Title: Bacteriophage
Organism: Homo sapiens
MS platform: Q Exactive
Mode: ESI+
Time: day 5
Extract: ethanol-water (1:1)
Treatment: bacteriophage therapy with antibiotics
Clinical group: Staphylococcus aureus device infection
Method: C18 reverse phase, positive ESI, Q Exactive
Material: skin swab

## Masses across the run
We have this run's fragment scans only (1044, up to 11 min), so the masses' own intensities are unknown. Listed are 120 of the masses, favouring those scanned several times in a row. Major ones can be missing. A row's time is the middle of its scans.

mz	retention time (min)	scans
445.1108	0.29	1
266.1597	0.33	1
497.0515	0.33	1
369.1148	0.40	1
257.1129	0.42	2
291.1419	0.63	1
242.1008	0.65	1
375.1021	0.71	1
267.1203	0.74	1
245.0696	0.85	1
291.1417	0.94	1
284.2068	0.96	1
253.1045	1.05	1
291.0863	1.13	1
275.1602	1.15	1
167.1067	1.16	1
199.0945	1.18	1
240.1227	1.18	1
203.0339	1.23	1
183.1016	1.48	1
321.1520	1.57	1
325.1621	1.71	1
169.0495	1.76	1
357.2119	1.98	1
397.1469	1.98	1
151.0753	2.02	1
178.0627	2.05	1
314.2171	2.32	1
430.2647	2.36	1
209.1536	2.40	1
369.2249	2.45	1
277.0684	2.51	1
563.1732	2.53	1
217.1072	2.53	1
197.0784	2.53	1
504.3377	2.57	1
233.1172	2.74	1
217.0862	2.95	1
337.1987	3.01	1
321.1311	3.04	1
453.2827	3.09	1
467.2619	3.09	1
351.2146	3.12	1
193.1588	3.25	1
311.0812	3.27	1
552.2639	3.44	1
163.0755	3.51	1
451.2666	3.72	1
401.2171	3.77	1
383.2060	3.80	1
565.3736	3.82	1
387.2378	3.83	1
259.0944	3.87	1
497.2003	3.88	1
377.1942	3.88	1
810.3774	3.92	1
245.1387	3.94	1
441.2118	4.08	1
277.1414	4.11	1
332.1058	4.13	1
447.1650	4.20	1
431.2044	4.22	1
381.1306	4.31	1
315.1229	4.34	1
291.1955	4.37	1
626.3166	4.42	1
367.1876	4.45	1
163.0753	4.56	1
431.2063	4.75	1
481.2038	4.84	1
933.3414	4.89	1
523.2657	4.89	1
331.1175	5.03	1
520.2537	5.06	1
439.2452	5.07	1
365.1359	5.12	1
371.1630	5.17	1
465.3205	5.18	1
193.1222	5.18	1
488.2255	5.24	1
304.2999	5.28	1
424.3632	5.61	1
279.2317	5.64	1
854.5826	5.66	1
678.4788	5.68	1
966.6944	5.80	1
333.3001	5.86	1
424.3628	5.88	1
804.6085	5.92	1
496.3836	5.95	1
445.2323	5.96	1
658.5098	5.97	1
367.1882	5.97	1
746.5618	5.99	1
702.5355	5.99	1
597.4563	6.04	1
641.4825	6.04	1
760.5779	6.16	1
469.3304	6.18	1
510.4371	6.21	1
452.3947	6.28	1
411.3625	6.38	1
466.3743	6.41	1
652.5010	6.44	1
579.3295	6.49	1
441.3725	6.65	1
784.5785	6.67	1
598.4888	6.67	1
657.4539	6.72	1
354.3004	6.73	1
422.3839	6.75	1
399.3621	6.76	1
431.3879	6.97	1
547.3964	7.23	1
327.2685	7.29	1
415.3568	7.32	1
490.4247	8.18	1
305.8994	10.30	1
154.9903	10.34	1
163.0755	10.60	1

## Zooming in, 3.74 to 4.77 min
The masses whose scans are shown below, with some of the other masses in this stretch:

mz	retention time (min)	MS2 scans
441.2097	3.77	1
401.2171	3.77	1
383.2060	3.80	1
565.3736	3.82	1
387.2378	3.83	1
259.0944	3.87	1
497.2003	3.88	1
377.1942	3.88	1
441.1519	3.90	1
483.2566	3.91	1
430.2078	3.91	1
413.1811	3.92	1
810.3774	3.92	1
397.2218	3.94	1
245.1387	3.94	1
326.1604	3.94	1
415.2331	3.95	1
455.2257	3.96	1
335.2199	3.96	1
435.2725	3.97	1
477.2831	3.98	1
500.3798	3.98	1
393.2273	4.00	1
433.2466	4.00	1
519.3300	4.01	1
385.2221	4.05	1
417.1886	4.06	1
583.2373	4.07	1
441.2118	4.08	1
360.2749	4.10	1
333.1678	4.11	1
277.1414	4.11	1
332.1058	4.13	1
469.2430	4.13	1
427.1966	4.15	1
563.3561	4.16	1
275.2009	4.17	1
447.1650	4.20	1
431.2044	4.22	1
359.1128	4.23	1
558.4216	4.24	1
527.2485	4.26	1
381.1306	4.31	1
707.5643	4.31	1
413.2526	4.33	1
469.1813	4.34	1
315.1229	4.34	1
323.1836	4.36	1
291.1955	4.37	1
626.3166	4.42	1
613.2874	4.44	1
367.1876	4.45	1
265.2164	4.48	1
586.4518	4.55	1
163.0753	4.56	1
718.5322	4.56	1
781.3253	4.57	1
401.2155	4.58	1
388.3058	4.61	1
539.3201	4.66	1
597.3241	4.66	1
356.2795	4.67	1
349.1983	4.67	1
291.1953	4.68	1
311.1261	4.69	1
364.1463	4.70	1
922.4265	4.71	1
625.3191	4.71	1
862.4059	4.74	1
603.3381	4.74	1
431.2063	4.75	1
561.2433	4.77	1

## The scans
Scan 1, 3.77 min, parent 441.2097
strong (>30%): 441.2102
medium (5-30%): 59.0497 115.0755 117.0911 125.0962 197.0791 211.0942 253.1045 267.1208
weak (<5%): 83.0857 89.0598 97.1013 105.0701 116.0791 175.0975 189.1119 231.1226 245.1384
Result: Ion C20H34NaO9+, likely [M+Na]+ of C20H34O9; structure open.
Assigned peaks:
  59.0497 C3H7O+
  83.0857 C6H11+
  89.0598 C4H9O2+
  97.1013 C7H13+
  105.0701 C8H9+
  115.0755 C6H11O2+
  117.0911 C6H13O2+
  125.0962 C8H13O+
  175.0975 C8H15O4+
  189.1119 C9H17O4+
  197.0791 C8H14NaO4+
  211.0942 C9H16NaO4+
  231.1226 C11H19O5+
  245.1384 C12H21O5+
  253.1045 C11H18NaO5+
  267.1208 C12H20NaO5+
  441.2102 C20H34NaO9+ (precursor)

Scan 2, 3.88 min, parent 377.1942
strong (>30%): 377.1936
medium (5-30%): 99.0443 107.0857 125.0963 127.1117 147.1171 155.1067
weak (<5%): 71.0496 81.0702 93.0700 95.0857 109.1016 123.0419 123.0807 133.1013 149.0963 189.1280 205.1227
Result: Ion formula probably C19H30NaO6+. Another ion of the same compound would help confirm this.
Assigned peaks:
  71.0496 C4H7O+
  81.0702 C6H9+
  93.0700 C7H9+
  95.0857 C7H11+
  99.0443 C5H7O2+
  107.0857 C8H11+
  109.1016 C8H13+
  123.0419 C5H8NaO2+
  123.0807 C8H11O+
  125.0963 C8H13O+
  127.1117 C8H15O+
  133.1013 C10H13+
  147.1171 C11H15+
  149.0963 C10H13O+
  155.1067 C9H15O2+
  189.1280 C13H17O+
  205.1227 C13H17O2+
  377.1936 C19H30NaO6+ (precursor)

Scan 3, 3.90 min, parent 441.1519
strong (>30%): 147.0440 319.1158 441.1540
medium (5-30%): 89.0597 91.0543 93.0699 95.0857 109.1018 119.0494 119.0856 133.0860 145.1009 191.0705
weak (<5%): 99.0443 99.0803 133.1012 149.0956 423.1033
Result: Ion C22H26NaO8+, likely [M+Na]+ of C22H26O8; structure open.
Assigned peaks:
  89.0597 C4H9O2+
  91.0543 C7H7+
  93.0699 C7H9+
  95.0857 C7H11+
  99.0443 C5H7O2+
  99.0803 C6H11O+
  109.1018 C8H13+
  119.0494 C8H7O+
  119.0856 C9H11+
  133.0860 C6H13O3+
  133.1012 C10H13+
  145.1009 C11H13+
  147.0440 C9H7O2+
  149.0956 C10H13O+
  191.0705 C11H11O3+
  319.1158 C15H20NaO6+
  441.1540 C22H26NaO8+ (precursor)

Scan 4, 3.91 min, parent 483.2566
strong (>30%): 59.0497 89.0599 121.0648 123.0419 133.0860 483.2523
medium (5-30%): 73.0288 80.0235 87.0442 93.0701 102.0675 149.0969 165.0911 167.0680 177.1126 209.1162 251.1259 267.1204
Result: Ion formula probably C23H40NaO9+. Another ion of the same compound would help confirm this.
Assigned peaks:
  59.0497 C3H7O+
  73.0288 C3H5O2+
  87.0442 C4H7O2+
  89.0599 C4H9O2+
  93.0701 C7H9+
  121.0648 C8H9O+
  123.0419 C5H8NaO2+
  133.0860 C6H13O3+
  149.0969 C10H13O+
  165.0911 C10H13O2+
  167.0680 C7H12NaO3+
  177.1126 C8H17O4+
  251.1259 C12H20NaO4+
  267.1204 C12H20NaO5+
  483.2523 C23H40NaO9+ (precursor)

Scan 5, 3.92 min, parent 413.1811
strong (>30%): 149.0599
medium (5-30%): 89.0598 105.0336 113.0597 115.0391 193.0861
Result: Ion C20H29O9+, likely [M+H]+ of C20H28O9; structure open.
Assigned peaks:
  89.0598 C4H9O2+
  105.0336 C7H5O+
  113.0597 C6H9O2+
  115.0391 C5H7O3+
  149.0599 C9H9O2+
  193.0861 C11H13O3+

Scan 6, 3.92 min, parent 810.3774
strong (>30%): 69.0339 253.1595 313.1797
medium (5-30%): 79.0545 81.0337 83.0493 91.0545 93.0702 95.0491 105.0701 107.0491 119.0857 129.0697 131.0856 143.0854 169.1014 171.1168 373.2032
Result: By mass alone: 171.1168 C13H15+, 169.1014 C13H13+, 143.0854 C11H11+, 131.0856 C10H11+, 129.0697 C10H9+, 119.0857 C9H11+, 107.0491 C7H7O+, 105.0701 C8H9+, 95.0491 C6H7O+, 93.0702 C7H9+, 91.0545 C7H7+, 83.0493 C5H7O+, 81.0337 C5H5O+, 79.0545 C6H7+, 69.0339 C4H5O+.

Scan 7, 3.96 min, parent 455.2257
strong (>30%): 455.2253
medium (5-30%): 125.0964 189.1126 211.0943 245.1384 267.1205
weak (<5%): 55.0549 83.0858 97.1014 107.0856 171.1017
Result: Ion formula probably C21H36NaO9+.
Assigned peaks:
  55.0549 C4H7+
  83.0858 C6H11+
  97.1014 C7H13+
  107.0856 C8H11+
  125.0964 C8H13O+
  171.1017 C9H15O3+
  189.1126 C9H17O4+
  211.0943 C9H16NaO4+
  245.1384 C12H21O5+
  267.1205 C12H20NaO5+
  455.2253 C21H36NaO9+ (precursor)

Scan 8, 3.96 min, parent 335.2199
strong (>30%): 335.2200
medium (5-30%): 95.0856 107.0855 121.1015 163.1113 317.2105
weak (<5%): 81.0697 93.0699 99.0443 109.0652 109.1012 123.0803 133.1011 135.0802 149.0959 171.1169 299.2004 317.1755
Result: Ion formula probably C18H32NaO4+. The call may need more than this one scan.
Assigned peaks:
  81.0697 C6H9+
  93.0699 C7H9+
  95.0856 C7H11+
  99.0443 C5H7O2+
  107.0855 C8H11+
  109.0652 C7H9O+
  109.1012 C8H13+
  121.1015 C9H13+
  123.0803 C8H11O+
  133.1011 C10H13+
  135.0802 C9H11O+
  149.0959 C10H13O+
  163.1113 C11H15O+
  171.1169 C13H15+
  335.2200 C18H32NaO4+ (precursor)

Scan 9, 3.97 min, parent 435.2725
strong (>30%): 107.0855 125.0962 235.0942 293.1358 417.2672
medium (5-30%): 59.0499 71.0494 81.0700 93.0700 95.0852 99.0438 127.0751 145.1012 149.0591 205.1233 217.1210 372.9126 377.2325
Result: By mass alone: 145.1012 C11H13+, 127.0751 C7H11O2+, 125.0962 C8H13O+, 107.0855 C8H11+, 99.0438 C5H7O2+, 95.0852 C7H11+, 93.0700 C7H9+, 81.0700 C6H9+, 71.0494 C4H7O+.

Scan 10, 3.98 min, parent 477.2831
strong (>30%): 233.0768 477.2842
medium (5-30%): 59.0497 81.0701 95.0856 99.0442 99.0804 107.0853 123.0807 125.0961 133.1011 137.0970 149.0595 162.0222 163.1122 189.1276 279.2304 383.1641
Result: Ion formula probably C25H42NaO7+. A better scan would help confirm this.
Assigned peaks:
  59.0497 C3H7O+
  81.0701 C6H9+
  95.0856 C7H11+
  99.0442 C5H7O2+
  99.0804 C6H11O+
  107.0853 C8H11+
  123.0807 C8H11O+
  125.0961 C8H13O+
  133.1011 C10H13+
  137.0970 C9H13O+
  149.0595 C9H9O2+
  163.1122 C11H15O+
  189.1276 C13H17O+
  279.2304 C16H32NaO2+
  477.2842 C25H42NaO7+ (precursor)

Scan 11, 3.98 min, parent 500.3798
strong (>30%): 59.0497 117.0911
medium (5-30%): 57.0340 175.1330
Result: [M+NH4]+ of C24H50O9, probably PPG (8), CC(O)COC(C)COC(C)COC(C)COC(C)COC(C)COC(C)COC(C)CO. Class: Organooxygen compounds.
Chance of each structure for C24H50O9 [M+NH4]+:
  PPG (8), CC(O)COC(C)COC(C)COC(C)COC(C)COC(C)COC(C)COC(C)CO (72%)
  CC(O)COC(C)COC(C)COC(C)COCC(C)OCC(C)OCC(C)OCC(C)O (6%)
  not listed (22%)
Assigned peaks:
  57.0340 C3H5O+
  59.0497 C3H7O+
  117.0911 C6H13O2+
  175.1330 C9H19O3+

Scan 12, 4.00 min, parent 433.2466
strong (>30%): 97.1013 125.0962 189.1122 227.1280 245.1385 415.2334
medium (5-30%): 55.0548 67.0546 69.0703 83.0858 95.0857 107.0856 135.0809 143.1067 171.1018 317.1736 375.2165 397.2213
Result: Likely magnesium adduct ion: MgC18H39N3O5S+.

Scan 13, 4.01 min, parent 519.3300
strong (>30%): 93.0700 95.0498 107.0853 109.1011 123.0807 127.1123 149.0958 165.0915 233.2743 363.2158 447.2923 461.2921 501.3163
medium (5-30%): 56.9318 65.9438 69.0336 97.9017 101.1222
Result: By mass alone: 165.0915 C10H13O2+, 149.0958 C10H13O+, 127.1123 C8H15O+, 123.0807 C8H11O+, 109.1011 C8H13+, 107.0853 C8H11+, 93.0700 C7H9+, 69.0336 C4H5O+.

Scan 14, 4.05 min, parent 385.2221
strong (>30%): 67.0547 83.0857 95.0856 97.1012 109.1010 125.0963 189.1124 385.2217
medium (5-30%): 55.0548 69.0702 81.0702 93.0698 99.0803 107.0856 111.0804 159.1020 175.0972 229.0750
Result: Ion formula probably C20H33O7+. Another ion of the same compound would help confirm this.
Assigned peaks:
  55.0548 C4H7+
  67.0547 C5H7+
  69.0702 C5H9+
  81.0702 C6H9+
  83.0857 C6H11+
  93.0698 C7H9+
  95.0856 C7H11+
  97.1012 C7H13+
  99.0803 C6H11O+
  107.0856 C8H11+
  109.1010 C8H13+
  111.0804 C7H11O+
  125.0963 C8H13O+
  159.1020 C8H15O3+
  175.0972 C8H15O4+
  189.1124 C9H17O4+
  385.2217 C20H33O7+ (precursor)

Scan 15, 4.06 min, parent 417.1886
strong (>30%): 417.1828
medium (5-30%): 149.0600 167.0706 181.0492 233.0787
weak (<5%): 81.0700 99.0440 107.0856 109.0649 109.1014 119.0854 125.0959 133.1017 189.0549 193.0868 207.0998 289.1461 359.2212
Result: By mass alone: 167.0706 C9H11O3+, 133.1017 C10H13+, 125.0959 C8H13O+, 119.0854 C9H11+, 109.1014 C8H13+, 109.0649 C7H9O+, 107.0856 C8H11+, 99.0440 C5H7O2+, 81.0700 C6H9+.

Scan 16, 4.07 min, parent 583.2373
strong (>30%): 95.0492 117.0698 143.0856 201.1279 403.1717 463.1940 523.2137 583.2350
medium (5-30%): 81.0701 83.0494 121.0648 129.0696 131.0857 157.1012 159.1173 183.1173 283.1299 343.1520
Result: Ion formula probably C26H40NaO13+.
Assigned peaks:
  81.0701 C6H9+
  83.0494 C5H7O+
  95.0492 C6H7O+
  117.0698 C9H9+
  121.0648 C8H9O+
  129.0696 C10H9+
  131.0857 C10H11+
  143.0856 C11H11+
  157.1012 C12H13+
  159.1173 C12H15+
  183.1173 C14H15+
  201.1279 C14H17O+
  283.1299 C16H20NaO3+
  343.1520 C18H24NaO5+
  403.1717 C20H28NaO7+
  463.1940 C22H32NaO9+
  523.2137 C24H36NaO11+ (C2H4O2 lost)
  583.2350 C26H40NaO13+ (precursor)

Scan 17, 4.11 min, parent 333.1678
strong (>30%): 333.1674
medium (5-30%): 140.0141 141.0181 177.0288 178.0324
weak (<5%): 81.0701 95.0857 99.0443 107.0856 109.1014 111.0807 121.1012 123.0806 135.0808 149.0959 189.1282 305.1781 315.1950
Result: Ion formula probably C17H26NaO5+. A better scan would help confirm this.

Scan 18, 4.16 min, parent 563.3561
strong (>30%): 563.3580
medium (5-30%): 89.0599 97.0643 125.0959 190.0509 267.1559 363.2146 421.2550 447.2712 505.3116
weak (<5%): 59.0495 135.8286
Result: Ion C30H52NaO8+, likely [M+Na]+ of C30H52O8; structure open.
Chance of each structure for C30H52O8 [M+Na]+:
  CC(C)(O)C=CCC(C)(O)C1CCC(C)(C2CCC(C3(C)CCC(C(C)(O)CC=CC(C)(C)OO)O3)O2)O1 (23%)
  not listed (77%)
Assigned peaks:
  59.0495 C3H7O+
  97.0643 C6H9O+
  125.0959 C8H13O+
  267.1559 C13H24NaO4+
  363.2146 C19H32NaO5+
  421.2550 C22H38NaO6+
  447.2712 C24H40NaO6+
  563.3580 C30H52NaO8+ (precursor)

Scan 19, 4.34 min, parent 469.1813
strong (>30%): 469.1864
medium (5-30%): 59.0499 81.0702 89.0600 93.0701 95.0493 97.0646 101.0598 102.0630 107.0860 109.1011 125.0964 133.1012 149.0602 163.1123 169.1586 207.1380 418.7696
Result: Ranked ion formulas (unconfirmed): C21H29N2O10+, score 0.37. By mass alone: 169.1586 C11H21O+, 163.1123 C11H15O+, 133.1012 C10H13+, 125.0964 C8H13O+, 109.1011 C8H13+, 107.0860 C8H11+, 101.0598 C5H9O2+, 97.0646 C6H9O+, 95.0493 C6H7O+, 93.0701 C7H9+, 89.0600 C4H9O2+, 81.0702 C6H9+.

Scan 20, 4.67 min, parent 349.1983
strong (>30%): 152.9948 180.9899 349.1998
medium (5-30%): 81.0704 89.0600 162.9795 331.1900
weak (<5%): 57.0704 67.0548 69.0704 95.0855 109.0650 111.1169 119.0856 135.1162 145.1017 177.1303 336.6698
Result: Ion C18H30NaO5+, likely [M+Na]+ of C18H30O5; structure open.

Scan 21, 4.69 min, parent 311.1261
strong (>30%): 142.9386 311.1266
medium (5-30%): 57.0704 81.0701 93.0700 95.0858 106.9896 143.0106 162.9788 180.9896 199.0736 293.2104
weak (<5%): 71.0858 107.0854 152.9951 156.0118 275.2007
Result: By mass alone: 95.0858 C7H11+, 93.0700 C7H9+, 81.0701 C6H9+.

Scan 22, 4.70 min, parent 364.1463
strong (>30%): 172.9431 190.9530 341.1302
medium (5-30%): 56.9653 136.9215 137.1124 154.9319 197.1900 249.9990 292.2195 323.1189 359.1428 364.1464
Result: Likely metal adduct ion.

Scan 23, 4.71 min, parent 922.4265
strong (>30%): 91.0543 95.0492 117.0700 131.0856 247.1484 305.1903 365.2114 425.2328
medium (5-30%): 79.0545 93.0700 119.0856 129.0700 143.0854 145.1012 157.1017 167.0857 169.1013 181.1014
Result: By mass alone: 169.1013 C13H13+, 157.1017 C12H13+, 145.1012 C11H13+, 143.0854 C11H11+, 131.0856 C10H11+, 129.0700 C10H9+, 119.0856 C9H11+, 117.0700 C9H9+, 95.0492 C6H7O+, 93.0700 C7H9+, 91.0543 C7H7+, 79.0545 C6H7+.

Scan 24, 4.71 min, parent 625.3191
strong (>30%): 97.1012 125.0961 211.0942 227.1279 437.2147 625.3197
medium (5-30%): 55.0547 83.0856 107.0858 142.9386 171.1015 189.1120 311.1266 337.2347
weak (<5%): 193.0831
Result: Ion formula probably C30H50NaO12+.
Assigned peaks:
  55.0547 C4H7+
  83.0856 C6H11+
  97.1012 C7H13+
  107.0858 C8H11+
  125.0961 C8H13O+
  171.1015 C9H15O3+
  189.1120 C9H17O4+
  193.0831 C9H14NaO3+
  211.0942 C9H16NaO4+
  227.1279 C12H19O4+
  337.2347 C18H34NaO4+
  437.2147 C21H34NaO8+
  625.3197 C30H50NaO12+ (precursor)

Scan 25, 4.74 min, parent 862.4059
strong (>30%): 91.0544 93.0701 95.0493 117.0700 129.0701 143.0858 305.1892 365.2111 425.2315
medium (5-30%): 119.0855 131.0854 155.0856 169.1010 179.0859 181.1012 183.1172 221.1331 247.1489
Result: By mass alone: 169.1010 C13H13+, 155.0856 C12H11+, 143.0858 C11H11+, 131.0854 C10H11+, 129.0701 C10H9+, 119.0855 C9H11+, 117.0700 C9H9+, 95.0493 C6H7O+, 93.0701 C7H9+, 91.0544 C7H7+.

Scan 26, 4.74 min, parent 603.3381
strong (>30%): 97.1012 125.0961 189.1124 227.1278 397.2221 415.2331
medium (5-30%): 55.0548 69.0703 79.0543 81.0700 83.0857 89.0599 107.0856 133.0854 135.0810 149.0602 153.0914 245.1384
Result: Ion formula probably C30H51O12+.
Assigned peaks:
  55.0548 C4H7+
  69.0703 C5H9+
  79.0543 C6H7+
  81.0700 C6H9+
  83.0857 C6H11+
  89.0599 C4H9O2+
  97.1012 C7H13+
  107.0856 C8H11+
  125.0961 C8H13O+
  133.0854 C6H13O3+
  135.0810 C9H11O+
  149.0602 C9H9O2+
  153.0914 C9H13O2+
  189.1124 C9H17O4+
  227.1278 C12H19O4+
  245.1384 C12H21O5+
  397.2221 C21H33O7+
  415.2331 C21H35O8+

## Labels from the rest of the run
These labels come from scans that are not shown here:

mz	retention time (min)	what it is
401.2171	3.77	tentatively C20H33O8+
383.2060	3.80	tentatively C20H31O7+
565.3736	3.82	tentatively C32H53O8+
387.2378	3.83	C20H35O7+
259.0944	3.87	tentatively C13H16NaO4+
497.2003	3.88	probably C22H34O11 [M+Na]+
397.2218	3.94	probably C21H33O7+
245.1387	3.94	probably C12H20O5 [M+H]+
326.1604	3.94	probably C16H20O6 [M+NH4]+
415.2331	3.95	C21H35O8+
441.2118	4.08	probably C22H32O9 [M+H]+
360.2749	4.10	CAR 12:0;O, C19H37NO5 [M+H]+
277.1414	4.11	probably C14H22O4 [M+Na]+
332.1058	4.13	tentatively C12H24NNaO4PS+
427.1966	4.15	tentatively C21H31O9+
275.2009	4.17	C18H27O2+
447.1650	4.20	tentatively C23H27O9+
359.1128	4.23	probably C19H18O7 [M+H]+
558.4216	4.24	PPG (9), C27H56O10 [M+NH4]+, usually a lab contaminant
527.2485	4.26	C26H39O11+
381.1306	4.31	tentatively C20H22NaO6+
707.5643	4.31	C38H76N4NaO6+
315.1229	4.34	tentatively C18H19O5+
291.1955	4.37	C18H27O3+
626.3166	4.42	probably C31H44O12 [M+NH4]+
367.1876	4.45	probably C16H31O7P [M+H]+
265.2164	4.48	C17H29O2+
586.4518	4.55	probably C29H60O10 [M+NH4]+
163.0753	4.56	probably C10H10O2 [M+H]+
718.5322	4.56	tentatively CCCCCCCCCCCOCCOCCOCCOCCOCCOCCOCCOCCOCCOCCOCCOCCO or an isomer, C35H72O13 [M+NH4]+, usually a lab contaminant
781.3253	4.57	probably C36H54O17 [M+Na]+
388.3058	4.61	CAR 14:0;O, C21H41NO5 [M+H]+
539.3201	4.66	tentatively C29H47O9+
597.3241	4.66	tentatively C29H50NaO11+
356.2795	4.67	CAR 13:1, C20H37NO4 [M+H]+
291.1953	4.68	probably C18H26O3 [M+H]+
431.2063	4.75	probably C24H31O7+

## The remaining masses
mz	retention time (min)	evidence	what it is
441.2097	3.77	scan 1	probably C20H34O9 [M+Na]+
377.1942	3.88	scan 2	tentatively C19H30NaO6+
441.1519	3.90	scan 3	probably C22H26O8 [M+Na]+
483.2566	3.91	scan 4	tentatively C23H40NaO9+
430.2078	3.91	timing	probably [M+NH4]+ of the molecule that gives 413.1811 (C20H28O9)
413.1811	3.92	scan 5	probably C20H28O9 [M+H]+
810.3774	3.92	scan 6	no label
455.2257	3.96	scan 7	tentatively C21H36NaO9+
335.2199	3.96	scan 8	tentatively C18H32NaO4+
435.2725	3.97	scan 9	no label
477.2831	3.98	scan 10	tentatively C25H42NaO7+
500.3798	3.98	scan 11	likely PPG (8), C24H50O9 [M+NH4]+, usually a lab contaminant
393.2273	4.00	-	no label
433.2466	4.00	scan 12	probably a magnesium adduct ion
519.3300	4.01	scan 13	no label
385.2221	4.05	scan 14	tentatively C20H33O7+
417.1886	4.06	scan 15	no label
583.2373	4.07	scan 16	tentatively C26H40NaO13+
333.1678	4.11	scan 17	tentatively C17H26NaO5+
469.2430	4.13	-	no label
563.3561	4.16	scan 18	probably C30H52O8 [M+Na]+
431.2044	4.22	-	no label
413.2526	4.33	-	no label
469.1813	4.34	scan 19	no label
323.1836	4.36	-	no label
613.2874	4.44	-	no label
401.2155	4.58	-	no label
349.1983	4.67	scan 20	probably C18H30O5 [M+Na]+
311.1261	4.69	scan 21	no label
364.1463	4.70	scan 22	probably a metal adduct ion
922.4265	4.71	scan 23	no label
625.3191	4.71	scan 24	tentatively C30H50NaO12+
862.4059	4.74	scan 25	no label
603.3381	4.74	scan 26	tentatively C30H51O12+
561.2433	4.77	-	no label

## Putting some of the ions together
- At 3.92 min, 2 masses probably come from one molecule, C20H28O9: 413.1811 [M+H]+ and 430.2078 [M+NH4]+.